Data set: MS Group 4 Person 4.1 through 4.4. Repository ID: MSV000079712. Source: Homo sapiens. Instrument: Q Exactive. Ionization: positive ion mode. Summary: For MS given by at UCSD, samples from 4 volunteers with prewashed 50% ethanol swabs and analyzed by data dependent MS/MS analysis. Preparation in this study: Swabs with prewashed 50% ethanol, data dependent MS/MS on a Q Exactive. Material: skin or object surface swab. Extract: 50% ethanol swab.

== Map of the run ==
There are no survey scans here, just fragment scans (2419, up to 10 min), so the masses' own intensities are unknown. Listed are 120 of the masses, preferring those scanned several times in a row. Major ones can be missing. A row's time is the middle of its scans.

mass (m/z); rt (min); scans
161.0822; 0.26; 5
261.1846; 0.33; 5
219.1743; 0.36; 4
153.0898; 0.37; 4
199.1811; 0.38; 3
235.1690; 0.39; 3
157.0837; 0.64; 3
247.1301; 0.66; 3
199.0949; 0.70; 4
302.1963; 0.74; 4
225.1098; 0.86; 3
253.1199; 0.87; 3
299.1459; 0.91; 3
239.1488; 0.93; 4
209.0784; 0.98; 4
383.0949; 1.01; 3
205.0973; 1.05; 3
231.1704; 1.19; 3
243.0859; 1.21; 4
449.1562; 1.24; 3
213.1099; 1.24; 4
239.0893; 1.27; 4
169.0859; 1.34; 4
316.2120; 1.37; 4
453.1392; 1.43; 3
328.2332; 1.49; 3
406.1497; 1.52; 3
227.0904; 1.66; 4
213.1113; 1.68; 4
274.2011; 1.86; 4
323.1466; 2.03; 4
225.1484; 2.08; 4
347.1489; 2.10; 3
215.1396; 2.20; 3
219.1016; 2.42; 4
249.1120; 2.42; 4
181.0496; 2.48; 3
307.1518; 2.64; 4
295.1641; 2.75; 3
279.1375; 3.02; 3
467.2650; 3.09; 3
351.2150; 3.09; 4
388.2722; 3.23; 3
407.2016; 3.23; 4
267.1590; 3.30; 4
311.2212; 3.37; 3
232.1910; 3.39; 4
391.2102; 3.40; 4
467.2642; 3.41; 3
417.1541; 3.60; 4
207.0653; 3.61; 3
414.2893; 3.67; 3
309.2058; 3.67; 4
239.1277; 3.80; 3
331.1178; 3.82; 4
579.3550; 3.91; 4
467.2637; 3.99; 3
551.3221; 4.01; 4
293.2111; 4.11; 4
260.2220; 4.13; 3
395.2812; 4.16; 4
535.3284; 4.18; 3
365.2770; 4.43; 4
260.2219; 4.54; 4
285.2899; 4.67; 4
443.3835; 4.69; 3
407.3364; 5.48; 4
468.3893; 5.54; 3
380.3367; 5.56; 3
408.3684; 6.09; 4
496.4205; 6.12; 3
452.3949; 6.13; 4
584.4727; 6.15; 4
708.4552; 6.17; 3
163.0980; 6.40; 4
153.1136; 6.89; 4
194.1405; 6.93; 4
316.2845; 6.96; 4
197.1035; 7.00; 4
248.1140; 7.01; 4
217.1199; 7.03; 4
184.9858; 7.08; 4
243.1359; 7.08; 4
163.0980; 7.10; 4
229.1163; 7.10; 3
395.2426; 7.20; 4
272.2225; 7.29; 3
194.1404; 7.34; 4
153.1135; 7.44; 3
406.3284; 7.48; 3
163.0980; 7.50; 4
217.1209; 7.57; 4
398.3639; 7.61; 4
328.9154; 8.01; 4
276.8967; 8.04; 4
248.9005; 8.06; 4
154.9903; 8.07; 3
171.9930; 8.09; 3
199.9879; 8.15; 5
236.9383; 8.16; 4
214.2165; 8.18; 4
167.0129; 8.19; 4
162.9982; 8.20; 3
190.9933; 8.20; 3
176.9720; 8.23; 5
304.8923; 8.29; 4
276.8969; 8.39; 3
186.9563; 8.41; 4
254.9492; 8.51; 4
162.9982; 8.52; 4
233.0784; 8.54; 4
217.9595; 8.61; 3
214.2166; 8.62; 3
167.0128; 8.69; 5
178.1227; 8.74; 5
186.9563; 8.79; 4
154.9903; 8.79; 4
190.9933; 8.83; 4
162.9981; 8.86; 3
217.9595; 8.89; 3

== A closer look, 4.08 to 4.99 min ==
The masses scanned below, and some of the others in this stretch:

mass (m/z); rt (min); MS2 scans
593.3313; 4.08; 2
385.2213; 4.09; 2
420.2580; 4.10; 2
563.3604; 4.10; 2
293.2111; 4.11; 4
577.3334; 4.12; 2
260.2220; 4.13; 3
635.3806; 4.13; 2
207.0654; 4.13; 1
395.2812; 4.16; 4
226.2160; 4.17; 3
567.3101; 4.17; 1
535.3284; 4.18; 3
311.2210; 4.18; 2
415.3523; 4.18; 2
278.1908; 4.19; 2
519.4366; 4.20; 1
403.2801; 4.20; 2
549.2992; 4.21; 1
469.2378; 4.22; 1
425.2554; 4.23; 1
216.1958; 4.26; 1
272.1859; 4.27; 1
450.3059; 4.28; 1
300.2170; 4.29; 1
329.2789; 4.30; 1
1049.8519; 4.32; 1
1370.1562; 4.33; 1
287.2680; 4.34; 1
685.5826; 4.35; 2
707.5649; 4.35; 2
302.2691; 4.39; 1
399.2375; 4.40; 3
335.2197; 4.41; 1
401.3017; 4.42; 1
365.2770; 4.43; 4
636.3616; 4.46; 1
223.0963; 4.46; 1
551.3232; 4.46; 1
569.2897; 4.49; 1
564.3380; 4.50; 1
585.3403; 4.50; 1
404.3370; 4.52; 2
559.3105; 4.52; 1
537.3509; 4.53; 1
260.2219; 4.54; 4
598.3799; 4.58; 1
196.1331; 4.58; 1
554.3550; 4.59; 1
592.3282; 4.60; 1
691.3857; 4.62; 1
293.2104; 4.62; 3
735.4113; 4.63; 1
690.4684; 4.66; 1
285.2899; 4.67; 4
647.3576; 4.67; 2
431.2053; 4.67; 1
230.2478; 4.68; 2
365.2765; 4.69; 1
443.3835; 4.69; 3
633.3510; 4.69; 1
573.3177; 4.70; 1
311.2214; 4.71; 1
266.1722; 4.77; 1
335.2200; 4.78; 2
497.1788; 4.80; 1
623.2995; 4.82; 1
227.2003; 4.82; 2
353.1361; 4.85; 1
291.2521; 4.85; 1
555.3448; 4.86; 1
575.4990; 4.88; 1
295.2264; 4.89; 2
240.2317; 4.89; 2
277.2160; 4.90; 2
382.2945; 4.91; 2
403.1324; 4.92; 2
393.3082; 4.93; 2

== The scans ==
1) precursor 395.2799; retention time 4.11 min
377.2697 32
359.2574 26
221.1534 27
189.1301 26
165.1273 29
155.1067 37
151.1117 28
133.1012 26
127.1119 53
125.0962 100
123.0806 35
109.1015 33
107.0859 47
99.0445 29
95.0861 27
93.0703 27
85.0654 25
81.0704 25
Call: Ion formula C23H39O5+; adduct and structure open.
Fragment ions: 81.0704 C6H9+; 85.0654 C5H9O+; 93.0703 C7H9+; 95.0861 C7H11+; 99.0445 C5H7O2+; 107.0859 C8H11+; 109.1015 C8H13+; 123.0806 C8H11O+; 125.0962 C8H13O+; 127.1119 C8H15O+; 133.1012 C10H13+; 151.1117 C10H15O+; 155.1067 C9H15O2+; 165.1273 C11H17O+; 221.1534 C14H21O2+ (C9H18O3 lost); 359.2574 C23H35O3+ (2 H2O lost); 377.2697 C23H37O4+ (H2O lost)

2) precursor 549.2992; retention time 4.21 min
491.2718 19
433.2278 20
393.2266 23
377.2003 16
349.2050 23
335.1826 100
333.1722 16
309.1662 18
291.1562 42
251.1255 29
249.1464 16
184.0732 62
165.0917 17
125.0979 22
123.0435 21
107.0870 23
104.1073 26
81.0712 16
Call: By mass alone: 165.0917 C10H13O2+, 104.1073 C5H14NO+. Often a marker: 104.1073 (choline); isomers are possible.

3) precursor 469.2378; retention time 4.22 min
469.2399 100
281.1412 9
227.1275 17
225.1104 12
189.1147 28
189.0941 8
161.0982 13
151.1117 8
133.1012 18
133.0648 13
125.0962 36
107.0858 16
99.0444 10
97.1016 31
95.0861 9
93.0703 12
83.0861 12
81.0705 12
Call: By mass alone: 151.1117 C10H15O+, 133.1012 C10H13+, 125.0962 C8H13O+, 107.0858 C8H11+, 99.0444 C5H7O2+, 97.1016 C7H13+, 95.0861 C7H11+, 93.0703 C7H9+, 83.0861 C6H11+, 81.0705 C6H9+.

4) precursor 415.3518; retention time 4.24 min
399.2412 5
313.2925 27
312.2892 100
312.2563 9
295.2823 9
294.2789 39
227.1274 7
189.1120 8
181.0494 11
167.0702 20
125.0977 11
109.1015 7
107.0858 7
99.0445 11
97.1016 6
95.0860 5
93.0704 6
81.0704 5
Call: Ion C23H47N2O4+, likely [M+H]+ of C23H46N2O4; structure open.
Fragment ions: 81.0704 C6H9+; 93.0704 C7H9+; 95.0860 C7H11+; 97.1016 C7H13+; 99.0445 C5H7O2+; 107.0858 C8H11+; 109.1015 C8H13+; 167.0702 C9H11O3+; 189.1120 C9H17O4+; 227.1274 C12H19O4+; 294.2789 C19H36NO+ (C4H11NO3 lost); 312.2892 C19H38NO2+ (C4H9NO2 lost)

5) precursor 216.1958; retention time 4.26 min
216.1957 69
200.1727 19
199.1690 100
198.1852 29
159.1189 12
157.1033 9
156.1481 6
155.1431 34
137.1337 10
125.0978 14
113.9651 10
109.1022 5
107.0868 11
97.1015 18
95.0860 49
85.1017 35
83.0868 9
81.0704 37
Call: Ion C12H26NO2+, likely [M+H]+ of C12H25NO2; structure open. Class: Organonitrogen compounds.
Structure candidates for C12H25NO2 [M+H]+, most likely first: NAE 10:0, CCCCCCCCCC(=O)NCCO: 0.46; 2-aminoethyl decanoate, CCCCCCCCCC(=O)OCCN: 0.06; other: 0.48
Fragment ions: 81.0704 C6H9+; 85.1017 C6H13+ (C6H13NO2 lost); 95.0860 C7H11+; 97.1015 C7H13+ (C5H13NO2 lost); 109.1022 C8H13+; 155.1431 C10H19O+ (C2H7NO lost); 198.1852 C12H24NO+ (H2O lost); 199.1690 C12H23O2+ (NH3 lost); 216.1957 C12H26NO2+ precursor

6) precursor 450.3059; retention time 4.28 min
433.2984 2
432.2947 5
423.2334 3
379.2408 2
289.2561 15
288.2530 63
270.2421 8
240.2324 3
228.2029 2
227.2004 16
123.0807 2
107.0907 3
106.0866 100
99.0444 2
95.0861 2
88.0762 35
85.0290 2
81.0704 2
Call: Ion C22H44NO8+, likely [M+H]+ of C22H43NO8; structure open.
Structure candidates for C22H43NO8 [M+H]+, most likely first: CCCCCCCCCCCC(=O)N(CCO)CCOC1OC(CO)C(O)C(O)C1O (in silico): 0.15; other: 0.85
Fragment ions: 88.0762 C4H10NO+; 106.0866 C4H12NO2+; 227.2004 C14H27O2+; 270.2421 C16H32NO2+ (C6H12O6 lost); 288.2530 C16H34NO3+ (C6H10O5 lost); 432.2947 C22H42NO7+ (H2O lost)

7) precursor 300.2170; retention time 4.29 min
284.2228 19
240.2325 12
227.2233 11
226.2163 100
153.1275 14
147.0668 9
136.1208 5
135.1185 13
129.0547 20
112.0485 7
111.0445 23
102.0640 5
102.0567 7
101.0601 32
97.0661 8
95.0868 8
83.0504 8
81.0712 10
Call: Ion formula C16H30NO4+; adduct and structure open.
Fragment ions: 101.0601 C5H9O2+ (C11H21NO2 lost); 111.0445 C6H7O2+ (C10H23NO2 lost); 129.0547 C6H9O3+ (C10H21NO lost); 153.1275 C10H17O+ (C6H13NO3 lost); 226.2163 C14H28NO+ (C2H2O3 lost)

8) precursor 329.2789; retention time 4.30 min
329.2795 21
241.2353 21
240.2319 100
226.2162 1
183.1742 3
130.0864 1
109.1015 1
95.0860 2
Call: Ion C18H37N2O3+, likely [M+H]+ of C18H36N2O3; structure open. Class: Carboxylic acids and derivatives.
Structure candidates for C18H36N2O3 [M+H]+, most likely first: [3-(dodecanoylamino)propyl-dimethylazaniumyl]formate, CCCCCCCCCCCC(=O)NCCC[N+](C)(C)C(=O)[O-]: 0.07; CCCCCCCCCCCC(=O)NCCCNCCC(=O)O (in silico): 0.03; other: 0.90
Fragment ions: 240.2319 C15H30NO+ (C3H7NO2 lost); 329.2795 C18H37N2O3+ precursor

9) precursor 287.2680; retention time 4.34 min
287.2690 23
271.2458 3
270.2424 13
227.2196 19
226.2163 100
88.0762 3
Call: Ion C16H35N2O2+, likely [M+H]+ of C16H34N2O2; structure open.
Structure candidates for C16H34N2O2 [M+H]+, most likely first: N-[2-(2-hydroxyethylamino)ethyl]dodecanamide, CCCCCCCCCCCC(=O)NCCNCCO: 0.47; N-(2-aminoethyl)-N-(2-hydroxyethyl)dodecanamide, CCCCCCCCCCCC(=O)N(CCN)CCO: 0.05; other: 0.48
Fragment ions: 226.2163 C14H28NO+ (C2H7NO lost); 270.2424 C16H32NO2+ (NH3 lost); 287.2690 C16H35N2O2+ precursor

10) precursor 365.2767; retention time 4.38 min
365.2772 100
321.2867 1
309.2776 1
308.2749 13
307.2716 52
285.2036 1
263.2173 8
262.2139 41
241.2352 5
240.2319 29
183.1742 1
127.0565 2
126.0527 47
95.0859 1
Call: Lauramidopropyl betaine, CCCCCCCCCCCC(=O)NCCC[N+](C)(C)CC(=O)[O-] or a close isomer (C19H38N2O3, [M+Na]+). Class: Carboxylic acids and derivatives.
Fragment ions: 126.0527 C4H9NNaO2+; 240.2319 C15H30NO+ (C4H8NNaO2 lost); 262.2139 C15H29NNaO+ (C4H9NO2 lost); 307.2716 C17H36N2NaO+ (C2H2O2 lost); 365.2772 C19H38N2NaO3+ precursor

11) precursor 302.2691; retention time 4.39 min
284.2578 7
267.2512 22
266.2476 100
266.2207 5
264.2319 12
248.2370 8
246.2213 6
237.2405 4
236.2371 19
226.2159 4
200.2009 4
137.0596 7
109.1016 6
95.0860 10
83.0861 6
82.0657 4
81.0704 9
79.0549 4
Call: Ion C17H36NO3+, likely [M+H]+ of C17H35NO3; structure open.
Fragment ions: 81.0704 C6H9+; 82.0657 C5H8N+; 83.0861 C6H11+; 95.0860 C7H11+; 109.1016 C8H13+; 236.2371 C16H30N+; 248.2370 C17H30N+ (3 H2O lost); 266.2476 C17H32NO+ (2 H2O lost); 284.2578 C17H34NO2+ (H2O lost)

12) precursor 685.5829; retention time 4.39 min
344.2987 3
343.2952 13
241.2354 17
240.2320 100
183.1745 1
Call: Ion formula C38H77N4O6+; adduct and structure open.
Fragment ions: 240.2320 C15H30NO+; 343.2952 C19H39N2O3+

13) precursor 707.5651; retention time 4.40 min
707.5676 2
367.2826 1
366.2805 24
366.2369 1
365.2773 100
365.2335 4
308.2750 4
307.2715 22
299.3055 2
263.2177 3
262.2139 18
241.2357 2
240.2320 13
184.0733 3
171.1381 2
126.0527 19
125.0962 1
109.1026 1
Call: Elutes with scan 10, and the two masses fit one molecule, C19H38N2O3, as [M+Na]+ there and [2M+Na]+ here. So this ion is probably C38H76N4NaO6+.
Fragment ions: 126.0527 C4H9NNaO2+; 240.2320 C15H30NO+; 707.5676 C38H76N4NaO6+ precursor

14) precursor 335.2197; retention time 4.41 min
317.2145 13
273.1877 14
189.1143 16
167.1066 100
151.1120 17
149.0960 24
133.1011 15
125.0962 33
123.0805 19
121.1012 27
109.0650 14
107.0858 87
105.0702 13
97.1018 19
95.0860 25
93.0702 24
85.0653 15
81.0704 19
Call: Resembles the [M+H-H2O]+ spectrum of FA 18:3;O2 (m/z 293.2111); the precursor differs by +C2H2O. Ion formula C20H31O4+. Treat the relationship as a lead only.
Fragment ions: 81.0704 C6H9+; 85.0653 C5H9O+; 93.0702 C7H9+; 95.0860 C7H11+; 97.1018 C7H13+; 105.0702 C8H9+; 107.0858 C8H11+; 109.0650 C7H9O+; 121.1012 C9H13+; 123.0805 C8H11O+; 125.0962 C8H13O+; 133.1011 C10H13+; 149.0960 C10H13O+ (C10H18O3 lost); 151.1120 C10H15O+ (C10H16O3 lost); 167.1066 C10H15O2+ (C10H16O2 lost)

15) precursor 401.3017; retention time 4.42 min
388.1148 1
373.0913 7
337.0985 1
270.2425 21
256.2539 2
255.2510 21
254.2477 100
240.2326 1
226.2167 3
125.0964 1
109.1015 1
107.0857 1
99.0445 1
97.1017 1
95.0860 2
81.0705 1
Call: Formula candidates: C21H41N2O5+, score 0.49.

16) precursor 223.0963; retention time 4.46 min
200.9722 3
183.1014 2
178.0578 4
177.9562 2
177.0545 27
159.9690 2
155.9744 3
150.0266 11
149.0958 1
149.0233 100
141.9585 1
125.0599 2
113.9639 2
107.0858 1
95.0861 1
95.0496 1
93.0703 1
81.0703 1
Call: Diethyl phthalate, CCOC(=O)c1ccccc1C(=O)OCC; C12H14O4, [M+H]+. No standard was run.
Structure candidates for C12H14O4 [M+H]+, most likely first: Diethyl phthalate, CCOC(=O)c1ccccc1C(=O)OCC: 0.91; other: 0.09
Fragment ions: 149.0233 C8H5O3+ (C4H10O lost); 177.0545 C10H9O3+ (C2H6O lost)

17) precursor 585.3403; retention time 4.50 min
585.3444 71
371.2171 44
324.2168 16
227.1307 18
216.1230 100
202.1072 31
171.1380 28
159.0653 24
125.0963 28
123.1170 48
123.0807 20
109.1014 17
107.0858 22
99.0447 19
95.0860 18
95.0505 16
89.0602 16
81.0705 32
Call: By mass alone: 171.1380 C10H19O2+, 125.0963 C8H13O+, 123.1170 C9H15+, 123.0807 C8H11O+, 109.1014 C8H13+, 107.0858 C8H11+, 99.0447 C5H7O2+, 95.0860 C7H11+, 89.0602 C4H9O2+, 81.0705 C6H9+. Often a marker: 89.0602 (polyethylene glycol unit); isomers are possible.

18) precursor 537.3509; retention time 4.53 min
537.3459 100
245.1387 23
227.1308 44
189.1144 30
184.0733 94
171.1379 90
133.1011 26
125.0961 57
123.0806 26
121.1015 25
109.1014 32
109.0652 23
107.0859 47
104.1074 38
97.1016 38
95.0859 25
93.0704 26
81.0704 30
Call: By mass alone: 133.1011 C10H13+, 125.0961 C8H13O+, 123.0806 C8H11O+, 121.1015 C9H13+, 109.1014 C8H13+, 109.0652 C7H9O+, 107.0859 C8H11+, 104.1074 C5H14NO+, 97.1016 C7H13+, 95.0859 C7H11+, 93.0704 C7H9+, 81.0704 C6H9+. Often a marker: 104.1074 (choline); isomers are possible.

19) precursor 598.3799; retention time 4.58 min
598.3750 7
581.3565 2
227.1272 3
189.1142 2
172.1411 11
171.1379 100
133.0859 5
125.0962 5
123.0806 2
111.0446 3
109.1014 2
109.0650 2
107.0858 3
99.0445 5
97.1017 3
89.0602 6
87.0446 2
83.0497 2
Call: Formula candidates: C28H56NO12+, score 0.79. Top candidate: [M+NH4]+ of C28H52O12. Assuming C28H56NO12+: assigned product ions: 171.1379 C10H19O2+, 133.0859 C6H13O3+, 125.0962 C8H13O+, 99.0445 C5H7O2+, 89.0602 C4H9O2+.

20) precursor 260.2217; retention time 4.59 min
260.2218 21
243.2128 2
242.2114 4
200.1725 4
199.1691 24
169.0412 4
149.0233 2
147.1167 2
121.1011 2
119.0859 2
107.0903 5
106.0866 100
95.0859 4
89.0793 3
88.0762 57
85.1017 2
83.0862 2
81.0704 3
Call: [M+H]+ of C14H29NO3, probably N,N-bis(2-hydroxyethyl)decanamide, CCCCCCCCCC(=O)N(CCO)CCO. Class: Fatty Acyls.
Structure candidates for C14H29NO3 [M+H]+, most likely first: N,N-bis(2-hydroxyethyl)decanamide, CCCCCCCCCC(=O)N(CCO)CCO: 0.77; other: 0.23
Fragment ions: 88.0762 C4H10NO+ (C10H20O2 lost); 106.0866 C4H12NO2+ (*N(CCO)CCO); 199.1691 C12H23O2+ (C2H7NO lost); 260.2218 C14H30NO3+ precursor

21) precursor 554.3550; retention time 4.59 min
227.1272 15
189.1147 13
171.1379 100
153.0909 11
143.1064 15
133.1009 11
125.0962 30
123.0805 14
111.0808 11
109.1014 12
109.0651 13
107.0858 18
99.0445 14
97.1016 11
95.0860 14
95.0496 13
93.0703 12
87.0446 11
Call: By mass alone: 133.1009 C10H13+, 125.0962 C8H13O+, 123.0805 C8H11O+, 111.0808 C7H11O+, 109.1014 C8H13+, 109.0651 C7H9O+, 107.0858 C8H11+, 99.0445 C5H7O2+, 97.1016 C7H13+, 95.0860 C7H11+, 95.0496 C6H7O+, 93.0703 C7H9+, 87.0446 C4H7O2+. Formula candidates: C26H52NO11+, score 0.34.

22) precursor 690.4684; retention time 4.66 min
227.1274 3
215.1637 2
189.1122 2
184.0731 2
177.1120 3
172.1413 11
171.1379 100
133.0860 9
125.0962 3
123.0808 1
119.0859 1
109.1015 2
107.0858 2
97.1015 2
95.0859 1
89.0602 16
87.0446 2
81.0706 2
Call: By mass alone: 133.0860 C6H13O3+, 89.0602 C4H9O2+. Often a marker: 89.0602 (polyethylene glycol unit); isomers are possible. Formula candidates: C36H69NO9P+, score 0.29.

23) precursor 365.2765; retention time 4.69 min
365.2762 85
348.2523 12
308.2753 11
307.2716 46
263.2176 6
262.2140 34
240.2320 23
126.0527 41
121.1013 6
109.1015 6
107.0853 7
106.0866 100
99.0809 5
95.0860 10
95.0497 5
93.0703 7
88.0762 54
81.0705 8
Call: Tentatively Lauramidopropyl betaine, CCCCCCCCCCCC(=O)NCCC[N+](C)(C)CC(=O)[O-] or a related isomer (C19H38N2O3, [M+Na]+). A better scan would help confirm this.
Fragment ions: 81.0705 C6H9+; 88.0762 C4H10NO+; 93.0703 C7H9+; 95.0497 C6H7O+; 95.0860 C7H11+; 99.0809 C6H11O+; 106.0866 C4H12NO2+; 107.0853 C8H11+; 109.1015 C8H13+; 121.1013 C9H13+; 126.0527 C4H9NNaO2+; 240.2320 C15H30NO+ (C4H8NNaO2 lost); 262.2140 C15H29NNaO+ (C4H9NO2 lost); 307.2716 C17H36N2NaO+ (C2H2O2 lost); 348.2523 C19H35NNaO3+ (NH3 lost); 365.2762 C19H38N2NaO3+ precursor

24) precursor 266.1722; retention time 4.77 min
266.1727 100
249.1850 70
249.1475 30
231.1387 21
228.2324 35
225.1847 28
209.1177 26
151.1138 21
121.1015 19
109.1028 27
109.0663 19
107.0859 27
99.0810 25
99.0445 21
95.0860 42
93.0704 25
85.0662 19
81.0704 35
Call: By mass alone: 99.0810 C6H11O+, 99.0445 C5H7O2+, 95.0860 C7H11+, 81.0704 C6H9+.

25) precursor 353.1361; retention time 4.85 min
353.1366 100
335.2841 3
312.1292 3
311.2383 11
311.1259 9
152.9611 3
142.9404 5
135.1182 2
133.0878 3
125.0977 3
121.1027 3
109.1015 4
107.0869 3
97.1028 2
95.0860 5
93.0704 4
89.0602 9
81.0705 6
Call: Ion C19H22NaO5+, likely [M+Na]+ of C19H22O5; structure open.

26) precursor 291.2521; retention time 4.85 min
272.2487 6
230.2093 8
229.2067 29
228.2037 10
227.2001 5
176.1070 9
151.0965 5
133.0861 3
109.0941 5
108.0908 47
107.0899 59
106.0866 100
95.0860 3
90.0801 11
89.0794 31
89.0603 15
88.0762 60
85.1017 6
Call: Best ion formula, uncertain: C16H35O4+. A better scan would help confirm this. Much of the strong signal is not assigned to this ion.

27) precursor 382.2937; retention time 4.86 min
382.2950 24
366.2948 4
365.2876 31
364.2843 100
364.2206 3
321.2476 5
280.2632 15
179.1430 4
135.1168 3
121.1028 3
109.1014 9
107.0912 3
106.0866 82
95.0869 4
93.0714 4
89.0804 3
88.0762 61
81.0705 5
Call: Ion formula C22H40NO4+; adduct and structure open.
Fragment ions: 81.0705 C6H9+; 88.0762 C4H10NO+; 106.0866 C4H12NO2+; 109.1014 C8H13+; 280.2632 C18H34NO+ (C4H6O3 lost); 364.2843 C22H38NO3+ (H2O lost); 382.2950 C22H40NO4+ precursor

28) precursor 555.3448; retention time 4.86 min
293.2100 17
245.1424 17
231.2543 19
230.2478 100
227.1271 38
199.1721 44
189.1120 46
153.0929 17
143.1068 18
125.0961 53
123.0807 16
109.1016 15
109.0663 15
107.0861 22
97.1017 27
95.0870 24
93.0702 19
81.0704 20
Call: By mass alone: 143.1068 C8H15O2+, 125.0961 C8H13O+, 123.0807 C8H11O+, 109.1016 C8H13+, 107.0861 C8H11+, 97.1017 C7H13+, 93.0702 C7H9+, 81.0704 C6H9+.

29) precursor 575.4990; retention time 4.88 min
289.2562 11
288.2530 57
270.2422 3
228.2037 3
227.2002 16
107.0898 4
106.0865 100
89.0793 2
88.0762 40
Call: Ion formula C32H67N2O6+; adduct and structure open.
Fragment ions: 88.0762 C4H10NO+; 106.0865 C4H12NO2+; 227.2002 C14H27O2+; 288.2530 C16H34NO3+

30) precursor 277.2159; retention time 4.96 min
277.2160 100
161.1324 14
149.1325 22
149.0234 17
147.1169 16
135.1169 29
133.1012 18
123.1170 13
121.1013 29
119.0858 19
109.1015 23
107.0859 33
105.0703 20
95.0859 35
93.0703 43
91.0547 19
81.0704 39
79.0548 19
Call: Ion formula C18H29O2+; adduct and structure open.
Fragment ions: 79.0548 C6H7+ (C12H22O2 lost); 81.0704 C6H9+ (C12H20O2 lost); 91.0547 C7H7+ (C11H22O2 lost); 93.0703 C7H9+ (C11H20O2 lost); 95.0859 C7H11+ (C11H18O2 lost); 105.0703 C8H9+ (C10H20O2 lost); 107.0859 C8H11+ (C10H18O2 lost); 109.1015 C8H13+ (C10H16O2 lost); 119.0858 C9H11+ (C9H18O2 lost); 121.1013 C9H13+ (C9H16O2 lost); 123.1170 C9H15+ (C9H14O2 lost); 133.1012 C10H13+ (C8H16O2 lost); 135.1169 C10H15+ (C8H14O2 lost); 147.1169 C11H15+ (C7H14O2 lost); 149.1325 C11H17+ (C7H12O2 lost); 161.1324 C12H17+ (C6H12O2 lost); 277.2160 C18H29O2+ precursor

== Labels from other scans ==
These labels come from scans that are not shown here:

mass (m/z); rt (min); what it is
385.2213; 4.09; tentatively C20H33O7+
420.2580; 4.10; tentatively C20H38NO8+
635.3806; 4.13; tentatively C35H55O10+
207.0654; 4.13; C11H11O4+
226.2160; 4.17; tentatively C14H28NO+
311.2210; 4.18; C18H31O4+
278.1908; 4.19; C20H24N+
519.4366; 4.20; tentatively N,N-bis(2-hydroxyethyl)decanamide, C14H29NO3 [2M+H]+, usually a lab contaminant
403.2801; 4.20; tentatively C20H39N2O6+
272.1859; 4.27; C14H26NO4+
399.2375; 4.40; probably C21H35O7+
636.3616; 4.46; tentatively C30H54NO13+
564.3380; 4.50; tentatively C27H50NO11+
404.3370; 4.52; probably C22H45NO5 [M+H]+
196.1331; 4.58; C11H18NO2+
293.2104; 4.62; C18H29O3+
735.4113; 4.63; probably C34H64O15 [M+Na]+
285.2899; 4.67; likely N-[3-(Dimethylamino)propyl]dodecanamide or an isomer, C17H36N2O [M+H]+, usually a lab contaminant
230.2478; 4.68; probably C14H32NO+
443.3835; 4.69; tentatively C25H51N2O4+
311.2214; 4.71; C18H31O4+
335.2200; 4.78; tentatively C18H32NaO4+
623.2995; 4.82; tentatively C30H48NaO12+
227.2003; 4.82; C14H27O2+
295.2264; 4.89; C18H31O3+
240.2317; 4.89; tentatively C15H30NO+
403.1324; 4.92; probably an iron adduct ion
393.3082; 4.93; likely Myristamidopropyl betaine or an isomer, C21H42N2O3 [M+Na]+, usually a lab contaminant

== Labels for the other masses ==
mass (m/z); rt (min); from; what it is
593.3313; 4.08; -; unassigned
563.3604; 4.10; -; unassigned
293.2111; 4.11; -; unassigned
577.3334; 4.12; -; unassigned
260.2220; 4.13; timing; probably [M+H]+ of the molecule that gives 519.4366 (tentatively N,N-bis(2-hydroxyethyl)decanamide), usually a lab contaminant
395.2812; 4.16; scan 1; C23H39O5+
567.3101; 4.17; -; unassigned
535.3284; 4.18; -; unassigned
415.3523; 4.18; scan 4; probably C23H46N2O4 [M+H]+
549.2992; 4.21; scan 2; unassigned
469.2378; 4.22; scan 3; unassigned
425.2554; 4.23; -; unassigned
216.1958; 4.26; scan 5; probably C12H25NO2 [M+H]+
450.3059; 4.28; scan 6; probably C22H43NO8 [M+H]+
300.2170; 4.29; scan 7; C16H30NO4+
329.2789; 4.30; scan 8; probably C18H36N2O3 [M+H]+
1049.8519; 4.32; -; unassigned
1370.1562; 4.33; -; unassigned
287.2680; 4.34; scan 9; probably C16H34N2O2 [M+H]+
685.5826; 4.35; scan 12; C38H77N4O6+
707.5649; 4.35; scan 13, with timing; probably [2M+Na]+ of the molecule that gives 365.2770 (Lauramidopropyl betaine or an isomer), usually a lab contaminant
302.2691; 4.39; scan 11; probably C17H35NO3 [M+H]+
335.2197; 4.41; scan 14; C20H31O4+
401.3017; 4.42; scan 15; unassigned
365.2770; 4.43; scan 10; Lauramidopropyl betaine or an isomer, C19H38N2O3 [M+Na]+, usually a lab contaminant
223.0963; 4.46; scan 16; Diethyl phthalate, C12H14O4 [M+H]+, usually a lab contaminant
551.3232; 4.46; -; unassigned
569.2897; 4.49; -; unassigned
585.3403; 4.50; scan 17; unassigned
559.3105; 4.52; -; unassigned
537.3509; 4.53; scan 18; unassigned
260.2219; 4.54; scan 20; likely N,N-bis(2-hydroxyethyl)decanamide, C14H29NO3 [M+H]+, usually a lab contaminant
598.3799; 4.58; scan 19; unassigned
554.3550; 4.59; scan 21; unassigned
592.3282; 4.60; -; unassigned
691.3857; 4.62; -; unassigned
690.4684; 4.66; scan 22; unassigned
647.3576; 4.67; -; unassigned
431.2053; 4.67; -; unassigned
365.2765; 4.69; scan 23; tentatively Lauramidopropyl betaine or an isomer, C19H38N2O3 [M+Na]+, usually a lab contaminant
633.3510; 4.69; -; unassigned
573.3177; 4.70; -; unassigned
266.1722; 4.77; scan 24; unassigned
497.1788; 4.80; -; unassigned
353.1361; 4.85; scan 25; probably C19H22O5 [M+Na]+
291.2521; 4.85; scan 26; tentatively C16H35O4+ (the spectrum may be mixed)
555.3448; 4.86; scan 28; unassigned
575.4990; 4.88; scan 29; C32H67N2O6+
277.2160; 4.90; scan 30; C18H29O2+
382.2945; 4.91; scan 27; C22H40NO4+

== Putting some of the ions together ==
- At 4.20 min, 2 masses probably come from one molecule, tentatively N,N-bis(2-hydroxyethyl)decanamide (C14H29NO3), usually a lab contaminant: 519.4366 [2M+H]+ and 260.2220 [M+H]+.
- At 4.43 min, 2 masses probably come from one molecule, Lauramidopropyl betaine or an isomer (C19H38N2O3), usually a lab contaminant: 365.2770 [M+Na]+ and 707.5649 [2M+Na]+.